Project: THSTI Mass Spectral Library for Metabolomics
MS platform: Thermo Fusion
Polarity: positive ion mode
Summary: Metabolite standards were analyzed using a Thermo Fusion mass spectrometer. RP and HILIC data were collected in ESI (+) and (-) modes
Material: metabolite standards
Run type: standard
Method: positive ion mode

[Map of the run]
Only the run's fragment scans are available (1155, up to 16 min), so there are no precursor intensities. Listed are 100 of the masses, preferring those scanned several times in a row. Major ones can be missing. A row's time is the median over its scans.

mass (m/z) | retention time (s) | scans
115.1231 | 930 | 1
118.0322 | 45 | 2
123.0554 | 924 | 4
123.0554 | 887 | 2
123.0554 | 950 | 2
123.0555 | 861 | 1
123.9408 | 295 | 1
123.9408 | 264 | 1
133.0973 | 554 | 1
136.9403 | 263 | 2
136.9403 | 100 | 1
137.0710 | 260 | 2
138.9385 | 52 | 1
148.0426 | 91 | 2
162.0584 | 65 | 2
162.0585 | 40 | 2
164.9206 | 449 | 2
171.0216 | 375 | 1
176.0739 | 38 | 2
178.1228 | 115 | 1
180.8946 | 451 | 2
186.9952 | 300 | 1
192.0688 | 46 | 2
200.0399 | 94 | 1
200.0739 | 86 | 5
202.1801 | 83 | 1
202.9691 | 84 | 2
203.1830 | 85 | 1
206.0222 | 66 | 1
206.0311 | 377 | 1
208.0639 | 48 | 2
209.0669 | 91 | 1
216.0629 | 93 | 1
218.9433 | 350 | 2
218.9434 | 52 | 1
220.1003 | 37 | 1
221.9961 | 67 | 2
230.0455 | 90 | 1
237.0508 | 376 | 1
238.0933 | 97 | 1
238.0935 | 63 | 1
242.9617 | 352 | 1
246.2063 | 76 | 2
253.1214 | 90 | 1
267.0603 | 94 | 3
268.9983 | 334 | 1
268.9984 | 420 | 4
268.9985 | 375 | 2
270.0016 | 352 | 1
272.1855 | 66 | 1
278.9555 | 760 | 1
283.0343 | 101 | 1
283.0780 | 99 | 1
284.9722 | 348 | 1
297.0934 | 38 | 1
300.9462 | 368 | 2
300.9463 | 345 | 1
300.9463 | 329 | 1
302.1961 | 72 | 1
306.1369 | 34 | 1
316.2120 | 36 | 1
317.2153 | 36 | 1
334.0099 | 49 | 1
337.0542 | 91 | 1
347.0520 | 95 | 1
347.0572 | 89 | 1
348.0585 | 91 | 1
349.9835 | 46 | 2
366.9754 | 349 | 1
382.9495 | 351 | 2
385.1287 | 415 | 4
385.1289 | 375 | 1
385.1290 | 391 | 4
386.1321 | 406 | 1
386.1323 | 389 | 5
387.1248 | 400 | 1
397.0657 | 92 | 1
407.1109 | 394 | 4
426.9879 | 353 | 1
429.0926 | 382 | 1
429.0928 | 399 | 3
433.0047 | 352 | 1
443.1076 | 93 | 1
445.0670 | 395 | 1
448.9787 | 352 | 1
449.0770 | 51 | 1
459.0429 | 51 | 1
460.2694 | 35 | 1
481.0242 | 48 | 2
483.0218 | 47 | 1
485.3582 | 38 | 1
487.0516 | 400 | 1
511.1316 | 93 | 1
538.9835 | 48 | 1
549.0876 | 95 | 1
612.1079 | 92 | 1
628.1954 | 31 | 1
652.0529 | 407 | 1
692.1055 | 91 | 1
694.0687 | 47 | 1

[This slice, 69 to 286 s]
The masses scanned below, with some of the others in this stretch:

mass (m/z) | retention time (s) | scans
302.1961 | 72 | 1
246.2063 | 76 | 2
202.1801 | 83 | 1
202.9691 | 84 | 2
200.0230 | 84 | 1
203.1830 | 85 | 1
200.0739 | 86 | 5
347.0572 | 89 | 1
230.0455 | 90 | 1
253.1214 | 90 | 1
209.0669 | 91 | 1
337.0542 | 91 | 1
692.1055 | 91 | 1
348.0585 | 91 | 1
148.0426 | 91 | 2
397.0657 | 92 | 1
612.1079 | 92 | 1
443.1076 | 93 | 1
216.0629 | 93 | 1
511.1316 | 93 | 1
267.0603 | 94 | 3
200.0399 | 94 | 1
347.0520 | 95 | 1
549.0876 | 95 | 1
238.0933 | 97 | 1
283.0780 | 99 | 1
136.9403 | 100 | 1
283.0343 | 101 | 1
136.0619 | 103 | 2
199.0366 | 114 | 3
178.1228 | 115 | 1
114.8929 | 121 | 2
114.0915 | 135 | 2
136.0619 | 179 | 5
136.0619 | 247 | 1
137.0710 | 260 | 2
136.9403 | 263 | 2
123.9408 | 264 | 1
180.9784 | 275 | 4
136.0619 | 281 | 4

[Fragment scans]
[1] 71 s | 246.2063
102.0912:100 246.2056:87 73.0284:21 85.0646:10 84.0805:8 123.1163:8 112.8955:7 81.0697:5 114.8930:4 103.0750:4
[M+H]+ of C13H27NO3, probably CC1(C)CC(OCCO)CC(C)(C)N1CCO. Estimated probability 0.71.
Candidates for C13H27NO3 [M+H]+, with the chance of each:
CC1(C)CC(OCCO)CC(C)(C)N1CCO (0.71)
1,3-bis(2-hydroxyethyl)-2,2,6,6-tetramethylpiperidin-4-ol, CC1(C)CC(O)C(CCO)C(C)(C)N1CCO (0.03)
not listed (0.26)
Peak formulas, by exact mass:
m/z 246.2056 C13H28NO3+ precursor
m/z 123.1163 C9H15+
m/z 102.0912 C5H12NO+
m/z 85.0646 C5H9O+
m/z 84.0805 C5H10N+ tetrahydropyridinium (piperidine type)
m/z 81.0697 C6H9+
m/z 73.0284 C3H5O2+

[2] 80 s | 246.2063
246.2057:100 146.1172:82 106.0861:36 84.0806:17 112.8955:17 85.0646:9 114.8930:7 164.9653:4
C13H28NO3+; most likely C13H27NO3 as [M+H]+. No structure assigned. Estimated probability 0.98.
Candidates for C13H27NO3 [M+H]+, with the chance of each:
CC1(C)CC(O)CC(C)(C)N1CCOCCO (in silico) (0.17)
CC(C)(O)CON1C(C)(C)CC(O)CC1(C)C (0.09)
not listed (0.74)
Peak formulas, by exact mass:
m/z 246.2057 C13H28NO3+ precursor
m/z 146.1172 C7H16NO2+
m/z 106.0861 C4H12NO2+
m/z 85.0646 C5H9O+
m/z 84.0806 C5H10N+

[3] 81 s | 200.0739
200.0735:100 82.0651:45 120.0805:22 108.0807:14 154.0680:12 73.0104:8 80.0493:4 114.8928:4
C9H14NO2S+; most likely C9H13NO2S as [M+H]+. No structure assigned. Estimated probability 0.91.
Peak formulas, by exact mass:
m/z 200.0735 C9H14NO2S+ precursor
m/z 154.0680 C8H12NS+ (loss of CH2O2)
m/z 120.0805 C8H10N+ (loss of CH4O2S)
m/z 108.0807 C7H10N+ (loss of C2H4O2S)
m/z 82.0651 C5H8N+
m/z 80.0493 C5H6N+
m/z 73.0104 C3H5S+

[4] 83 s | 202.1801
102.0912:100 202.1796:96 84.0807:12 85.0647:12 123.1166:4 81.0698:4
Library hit: 4-Hydroxy-1-(2-hydroxyethyl)-2,2,6,6-tetramethylpiperidine; C11H23NO2; [M+H]+; OC1CC(C)(C)N(CCO)C(C)(C)C1.
Peak formulas, by exact mass:
m/z 202.1796 C11H24NO2+ precursor
m/z 123.1166 C9H15+
m/z 102.0912 C5H12NO+
m/z 85.0647 C5H9O+
m/z 84.0807 C5H10N+ tetrahydropyridinium (piperidine type)
m/z 81.0698 C6H9+

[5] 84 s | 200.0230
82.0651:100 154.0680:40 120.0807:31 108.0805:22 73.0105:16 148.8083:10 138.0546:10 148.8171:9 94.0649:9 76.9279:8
By mass alone: 138.0546 C7H8NO2+.

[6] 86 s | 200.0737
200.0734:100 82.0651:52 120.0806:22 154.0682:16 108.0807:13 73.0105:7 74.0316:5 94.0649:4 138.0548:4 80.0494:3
C9H14NO2S+; most likely C9H13NO2S as [M+H]+. No structure assigned. Estimated probability 0.91.
Peak formulas, by exact mass:
m/z 200.0734 C9H14NO2S+ precursor
m/z 154.0682 C8H12NS+ (loss of CH2O2)
m/z 138.0548 C7H8NO2+ (loss of C2H6S)
m/z 120.0806 C8H10N+ (loss of CH4O2S)
m/z 108.0807 C7H10N+ (loss of C2H4O2S)
m/z 94.0649 C6H8N+
m/z 82.0651 C5H8N+
m/z 80.0494 C5H6N+
m/z 73.0105 C3H5S+

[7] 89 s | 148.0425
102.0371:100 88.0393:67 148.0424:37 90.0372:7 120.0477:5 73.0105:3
The ion is C5H10NO2S+. Estimated probability 1.00. Likely class: Carboxylic acids and derivatives.
Candidates for C5H9NO2S [M+H]+, with the chance of each:
1,3-thiazinane-4-carboxylic acid, O=C(O)C1CCSCN1 (0.09)
O=C1SCCC1NCO (in silico) (0.03)
thiomorpholine-3-carboxylic acid, O=C(O)C1CSCCN1 (0.03)
not listed (0.85)
Peak formulas, by exact mass:
m/z 148.0424 C5H10NO2S+ precursor
m/z 120.0477 C4H10NOS+ (loss of CO)
m/z 102.0371 C4H8NS+ (loss of CH2O2)
m/z 90.0372 C3H8NS+ (loss of C2H2O2)
m/z 88.0393 C3H6NO2+ (loss of C2H4S)

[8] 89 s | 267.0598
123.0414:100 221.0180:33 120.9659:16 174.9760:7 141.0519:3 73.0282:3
[M+Na]+ of C7H17O7P; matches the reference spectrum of CCOC(OCC)C(O)COP(=O)(O)O.
Peak formulas, by exact mass:
m/z 221.0180 C5H11NaO6P+ (loss of C2H6O)
m/z 141.0519 C5H10NaO3+
m/z 73.0282 C3H5O2+

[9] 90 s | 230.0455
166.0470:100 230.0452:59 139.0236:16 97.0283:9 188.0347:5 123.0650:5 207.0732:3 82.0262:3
C7H13NNaO4S+; most likely C7H13NO4S as [M+Na]+. No structure assigned. Estimated probability 0.96. Likely class: Carboxylic acids and derivatives.
Candidates for C7H13NO4S [M+Na]+, with the chance of each:
N-Acetylmethionine sulfoxide, CC(=O)NC(CCS(C)=O)C(=O)O (0.44)
not listed (0.56)
Peak formulas, by exact mass:
m/z 230.0452 C7H13NNaO4S+ precursor
m/z 188.0347 C5H11NNaO3S+ (loss of C2H2O)
m/z 166.0470 C6H9NNaO3+ (loss of CH4OS)
m/z 123.0650 C4H11O4+
m/z 97.0283 C5H5O2+

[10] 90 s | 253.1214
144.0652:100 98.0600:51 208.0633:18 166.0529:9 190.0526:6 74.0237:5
Losses from the precursor: C2H7N to 208.0633. Candidate ion formulas, none certain: C9H21N2O4S+, score 0.65. The first would be C9H20N2O4S as [M+H]+. If C9H21N2O4S+: fragment formulas: 208.0633 C7H14NO4S+, 190.0526 C7H12NO3S+, 166.0529 C5H12NO3S+, 144.0652 C6H10NO3+, 98.0600 C5H8NO+, 74.0237 C2H4NO2+.

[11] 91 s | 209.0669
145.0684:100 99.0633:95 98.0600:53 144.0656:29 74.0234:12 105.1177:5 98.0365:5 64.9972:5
By mass alone: 144.0656 C6H10NO3+, 98.0600 C5H8NO+, 74.0234 C2H4NO2+.

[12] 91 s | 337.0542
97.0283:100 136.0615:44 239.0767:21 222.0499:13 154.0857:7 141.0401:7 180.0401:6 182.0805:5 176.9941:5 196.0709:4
Losses from the precursor: H3PO4 to 239.0767. By mass alone: 136.0615 C5H6N5+, 97.0283 C5H5O2+.

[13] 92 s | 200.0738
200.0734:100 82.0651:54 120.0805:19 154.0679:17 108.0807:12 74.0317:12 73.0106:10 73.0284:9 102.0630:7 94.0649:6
C9H14NO2S+; most likely C9H13NO2S as [M+H]+. No structure assigned. Estimated probability 0.89.
Peak formulas, by exact mass:
m/z 200.0734 C9H14NO2S+ precursor
m/z 154.0679 C8H12NS+ (loss of CH2O2)
m/z 120.0805 C8H10N+ (loss of CH4O2S)
m/z 108.0807 C7H10N+ (loss of C2H4O2S)
m/z 94.0649 C6H8N+
m/z 82.0651 C5H8N+
m/z 73.0284 C3H5O2+
m/z 73.0106 C3H5S+

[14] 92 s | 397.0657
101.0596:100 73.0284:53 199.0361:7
By mass alone: 101.0596 C5H9O2+, 73.0284 C3H5O2+. Candidate ion formulas, none certain: C12H18N2O11P+, score 0.12.

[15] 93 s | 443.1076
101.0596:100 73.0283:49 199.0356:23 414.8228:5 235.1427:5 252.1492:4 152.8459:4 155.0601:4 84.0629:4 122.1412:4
By mass alone: 101.0596 C5H9O2+, 73.0283 C3H5O2+.

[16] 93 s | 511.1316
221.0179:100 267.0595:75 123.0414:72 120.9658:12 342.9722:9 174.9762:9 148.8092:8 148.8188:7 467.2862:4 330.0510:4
Elutes with scan 8, and the two masses fit one molecule, C7H17O7P, as [M+Na]+ there and [2M+Na]+ here. Without that clue: Tentatively Glyceraldehyde 3-phosphate diethyl acetal, CCOC(OCC)C(O)COP(=O)(O)O or a related isomer (C7H17O7P, [2M+Na]+). This ion alone may not settle the call. Estimated probability 0.54.

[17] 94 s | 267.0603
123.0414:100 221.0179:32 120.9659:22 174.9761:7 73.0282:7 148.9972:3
Level 2: C7H17O7P | [M+Na]+ | CCOC(OCC)C(O)COP(=O)(O)O.
Peak formulas, by exact mass:
m/z 221.0179 C5H11NaO6P+ (loss of C2H6O)
m/z 148.9972 C2H7NaO4P+
m/z 73.0282 C3H5O2+

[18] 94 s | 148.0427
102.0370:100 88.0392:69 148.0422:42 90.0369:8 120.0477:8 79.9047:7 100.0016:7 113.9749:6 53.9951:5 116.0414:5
The ion is C5H10NO2S+. Estimated probability 1.00. Likely class: Carboxylic acids and derivatives.
Candidates for C5H9NO2S [M+H]+, with the chance of each:
1,3-thiazinane-4-carboxylic acid, O=C(O)C1CCSCN1 (0.09)
O=C1SCCC1NCO (in silico) (0.03)
thiomorpholine-3-carboxylic acid, O=C(O)C1CSCCN1 (0.03)
not listed (0.85)
Peak formulas, by exact mass:
m/z 148.0422 C5H10NO2S+ precursor
m/z 120.0477 C4H10NOS+ (loss of CO)
m/z 102.0370 C4H8NS+ (loss of CH2O2)
m/z 90.0369 C3H8NS+ (loss of C2H2O2)
m/z 88.0392 C3H6NO2+ (loss of C2H4S)

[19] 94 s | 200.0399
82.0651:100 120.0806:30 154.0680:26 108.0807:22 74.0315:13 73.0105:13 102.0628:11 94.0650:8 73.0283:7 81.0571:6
Losses from the precursor: H3PO4 to 102.0628.

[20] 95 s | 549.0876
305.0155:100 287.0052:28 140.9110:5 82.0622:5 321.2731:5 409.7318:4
Candidate ion formulas, none certain: C16H27N2O15P2+, score 0.10.

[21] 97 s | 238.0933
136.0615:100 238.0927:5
C9H12N5O3+; most likely C9H11N5O3 as [M+H]+. No structure assigned. Estimated probability 0.86.
Candidates for C9H11N5O3 [M+H]+, with the chance of each:
Nc1ncc2ncn(CC(CO)C(=O)O)c2n1 (in silico) (0.07)
9-erythrofuranosyladenine, Nc1ncnc2c1ncn2C1OCC(O)C1O (0.05)
not listed (0.88)
Peak formulas, by exact mass:
m/z 238.0927 C9H12N5O3+ precursor
m/z 136.0615 C5H6N5+

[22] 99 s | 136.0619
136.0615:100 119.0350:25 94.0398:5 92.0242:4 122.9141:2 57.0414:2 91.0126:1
The ion is C5H6N5+. Estimated probability 1.00. Likely class: Imidazopyrimidines.
Peak formulas, by exact mass:
m/z 136.0615 C5H6N5+ precursor
m/z 119.0350 C5H3N4+ (loss of NH3)
m/z 94.0398 C4H4N3+ (loss of CH2N2)
m/z 92.0242 C4H2N3+ (loss of CH4N2)

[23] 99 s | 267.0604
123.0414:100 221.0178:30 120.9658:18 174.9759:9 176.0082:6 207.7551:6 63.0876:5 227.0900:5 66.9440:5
The ion is C7H17NaO7P+. Estimated probability 1.00. Likely class: Organic phosphoric acids and derivatives.
Peak formulas, by exact mass:
m/z 221.0178 C5H11NaO6P+ (loss of C2H6O)

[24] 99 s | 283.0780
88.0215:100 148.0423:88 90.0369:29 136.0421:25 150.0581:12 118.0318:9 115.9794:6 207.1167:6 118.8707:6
C9H19N2O4S2+; most likely C9H18N2O4S2 as [M+H]+. No structure assigned. Estimated probability 0.98. Likely class: Carboxylic acids and derivatives.
Candidates for C9H18N2O4S2 [M+H]+, with the chance of each:
COC(=O)C(N)CCSSCCC(N)C(=O)O (in silico) (0.19)
not listed (0.81)
Peak formulas, by exact mass:
m/z 207.1167 C8H19N2O2S+ (loss of CO2S)
m/z 150.0581 C5H12NO2S+
m/z 148.0423 C5H10NO2S+
m/z 136.0421 C4H10NO2S+
m/z 118.0318 C4H8NOS+
m/z 115.9794 C3H2NO2S+
m/z 90.0369 C3H8NS+
m/z 88.0215 C3H6NS+

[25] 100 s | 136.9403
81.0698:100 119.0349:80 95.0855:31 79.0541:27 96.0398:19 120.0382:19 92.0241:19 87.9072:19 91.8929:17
Not annotated.

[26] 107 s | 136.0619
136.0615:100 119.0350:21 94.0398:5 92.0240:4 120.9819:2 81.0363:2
The ion is C5H6N5+. Estimated probability 1.00.
Peak formulas, by exact mass:
m/z 136.0615 C5H6N5+ precursor
m/z 119.0350 C5H3N4+ (loss of NH3)
m/z 94.0398 C4H4N3+ (loss of CH2N2)
m/z 92.0240 C4H2N3+ (loss of CH4N2)

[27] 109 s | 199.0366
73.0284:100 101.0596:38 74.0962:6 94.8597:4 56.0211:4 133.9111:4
The ion is C5H12O6P+. Estimated probability 0.94.
Peak formulas, by exact mass:
m/z 101.0596 C5H9O2+ (loss of H3PO4)
m/z 73.0284 C3H5O2+

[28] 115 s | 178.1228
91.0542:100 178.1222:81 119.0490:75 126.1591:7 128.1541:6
The ion is C11H16NO+. Estimated probability 1.00.
Peak formulas, by exact mass:
m/z 178.1222 C11H16NO+ precursor
m/z 119.0490 C8H7O+ (loss of C3H9N)
m/z 91.0542 C7H7+ (loss of C4H9NO)

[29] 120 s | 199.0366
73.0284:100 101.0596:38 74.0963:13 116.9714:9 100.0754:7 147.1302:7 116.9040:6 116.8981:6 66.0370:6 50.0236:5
The ion is C5H12O6P+. A better scan would help confirm this. Estimated probability 0.91.
Candidates for C5H11O6P [M+H]+, with the chance of each:
(2-ethoxy-3-oxopropyl) dihydrogen phosphate, CCOC(C=O)COP(=O)(O)O (0.08)
methyl 3-phosphonooxybutanoate, COC(=O)CC(C)OP(=O)(O)O (0.04)
CCOCC(=O)COP(=O)(O)O (in silico) (0.03)
not listed (0.85)
Peak formulas, by exact mass:
m/z 101.0596 C5H9O2+ (loss of H3PO4)
m/z 73.0284 C3H5O2+

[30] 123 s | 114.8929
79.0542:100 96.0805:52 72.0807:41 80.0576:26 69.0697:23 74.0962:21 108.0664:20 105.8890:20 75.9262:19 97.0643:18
Unknown.

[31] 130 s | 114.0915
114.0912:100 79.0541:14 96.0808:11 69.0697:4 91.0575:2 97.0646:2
The ion is C6H12NO+. Estimated probability 1.00.
Peak formulas, by exact mass:
m/z 114.0912 C6H12NO+ precursor
m/z 97.0646 C6H9O+ (loss of NH3)
m/z 96.0808 C6H10N+ (loss of H2O)
m/z 79.0541 C6H7+ (loss of H2O + NH3)
m/z 69.0697 C5H9+ (loss of CH3NO)

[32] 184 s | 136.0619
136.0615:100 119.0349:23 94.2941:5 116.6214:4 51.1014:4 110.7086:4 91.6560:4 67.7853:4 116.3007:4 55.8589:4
The ion is C5H6N5+. A better scan would help confirm this.

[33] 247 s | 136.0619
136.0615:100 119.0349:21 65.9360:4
The ion is C5H6N5+. A better scan would help confirm this. Estimated probability 0.98.
Peak formulas, by exact mass:
m/z 136.0615 C5H6N5+ precursor
m/z 119.0349 C5H3N4+ (loss of NH3)

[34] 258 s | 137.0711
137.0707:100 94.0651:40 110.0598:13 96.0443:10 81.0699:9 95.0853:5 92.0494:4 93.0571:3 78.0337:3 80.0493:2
[M]+ of C7H9N2O. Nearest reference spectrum 1-Methylnicotinamide, C[n+]1cccc(C(=N)O)c1; the fit is partial, so an isomer is as likely. Compound class: Organoheterocyclic compounds > Pyridines and derivatives.
Peak formulas, by exact mass:
m/z 137.0707 C7H9N2O+ precursor
m/z 110.0598 C6H8NO+ (loss of HCN)
m/z 96.0443 C5H6NO+ (loss of C2H3N)
m/z 94.0651 C6H8N+ (loss of HNCO)
m/z 92.0494 C6H6N+ (loss of CH3NO)
m/z 80.0493 C5H6N+ (loss of C2H3NO)
m/z 78.0337 C5H4N+ (loss of C2H5NO)

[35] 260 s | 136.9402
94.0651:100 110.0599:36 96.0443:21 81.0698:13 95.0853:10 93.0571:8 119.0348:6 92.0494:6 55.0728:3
Not annotated.

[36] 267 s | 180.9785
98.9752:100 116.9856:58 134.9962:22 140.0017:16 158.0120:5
Reads as inorganic or metal-containing ion. Estimated probability 0.80.

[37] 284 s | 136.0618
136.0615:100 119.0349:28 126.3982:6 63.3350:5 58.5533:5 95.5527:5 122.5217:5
The ion is C5H6N5+. A better scan would help confirm this. Estimated probability 0.98.
Peak formulas, by exact mass:
m/z 136.0615 C5H6N5+ precursor
m/z 119.0349 C5H3N4+ (loss of NH3)

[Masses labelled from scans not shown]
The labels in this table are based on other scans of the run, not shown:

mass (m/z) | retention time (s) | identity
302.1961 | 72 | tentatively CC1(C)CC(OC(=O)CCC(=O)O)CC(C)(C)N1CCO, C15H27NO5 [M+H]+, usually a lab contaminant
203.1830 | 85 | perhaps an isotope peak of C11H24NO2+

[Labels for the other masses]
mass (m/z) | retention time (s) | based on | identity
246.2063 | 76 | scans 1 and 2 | likely CC1(C)CC(OCCO)CC(C)(C)N1CCO, C13H27NO3 [M+H]+, usually a lab contaminant
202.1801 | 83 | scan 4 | putatively 4-Hydroxy-1-(2-hydroxyethyl)-2,2,6,6-tetramethylpiperidine, C11H23NO2 [M+H]+, usually a lab contaminant
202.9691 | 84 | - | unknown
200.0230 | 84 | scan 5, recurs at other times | unknown (perhaps background, or a peak's tail)
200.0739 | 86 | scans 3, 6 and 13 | probably C9H13NO2S [M+H]+
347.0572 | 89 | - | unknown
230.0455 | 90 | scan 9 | probably C7H13NO4S [M+Na]+
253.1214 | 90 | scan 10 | unknown
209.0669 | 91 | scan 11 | unknown
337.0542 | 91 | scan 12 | unknown
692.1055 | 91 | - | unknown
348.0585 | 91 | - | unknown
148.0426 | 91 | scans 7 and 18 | C5H10NO2S+
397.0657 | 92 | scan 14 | unknown
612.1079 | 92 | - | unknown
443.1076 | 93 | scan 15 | unknown
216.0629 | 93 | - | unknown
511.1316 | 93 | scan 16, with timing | tentatively Glyceraldehyde 3-phosphate diethyl acetal or an isomer, C7H17O7P [2M+Na]+, though it may just be [2M+Na]+ of the molecule that gives 267.0603 (putatively CCOC(OCC)C(O)COP(=O)(O)O)
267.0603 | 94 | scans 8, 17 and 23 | putatively CCOC(OCC)C(O)COP(=O)(O)O, C7H17O7P [M+Na]+
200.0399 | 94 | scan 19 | unknown
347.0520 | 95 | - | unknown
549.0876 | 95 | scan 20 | unknown
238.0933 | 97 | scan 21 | probably C9H11N5O3 [M+H]+
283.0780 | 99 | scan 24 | probably C9H18N2O4S2 [M+H]+
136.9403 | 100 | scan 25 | unknown
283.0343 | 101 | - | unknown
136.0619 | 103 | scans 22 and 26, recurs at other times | C5H6N5+ (perhaps background, or a peak's tail)
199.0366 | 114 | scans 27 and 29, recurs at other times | C5H12O6P+ (perhaps background, or a peak's tail)
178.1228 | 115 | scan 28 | C11H16NO+
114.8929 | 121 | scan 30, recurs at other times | unknown (perhaps background, or a peak's tail)
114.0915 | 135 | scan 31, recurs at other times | C6H12NO+ (perhaps background, or a peak's tail)
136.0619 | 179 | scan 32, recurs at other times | probably C5H6N5+ (perhaps background, or a peak's tail)
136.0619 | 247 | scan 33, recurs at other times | probably C5H6N5+ (perhaps background, or a peak's tail)
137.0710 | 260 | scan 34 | tentatively 1-Methylnicotinamide or an isomer, C7H9N2O [M]+
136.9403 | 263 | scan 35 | unknown
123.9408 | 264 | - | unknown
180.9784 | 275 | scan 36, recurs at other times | probably an inorganic or metal-containing ion (perhaps background, or a peak's tail)
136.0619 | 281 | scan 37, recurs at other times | probably C5H6N5+ (perhaps background, or a peak's tail)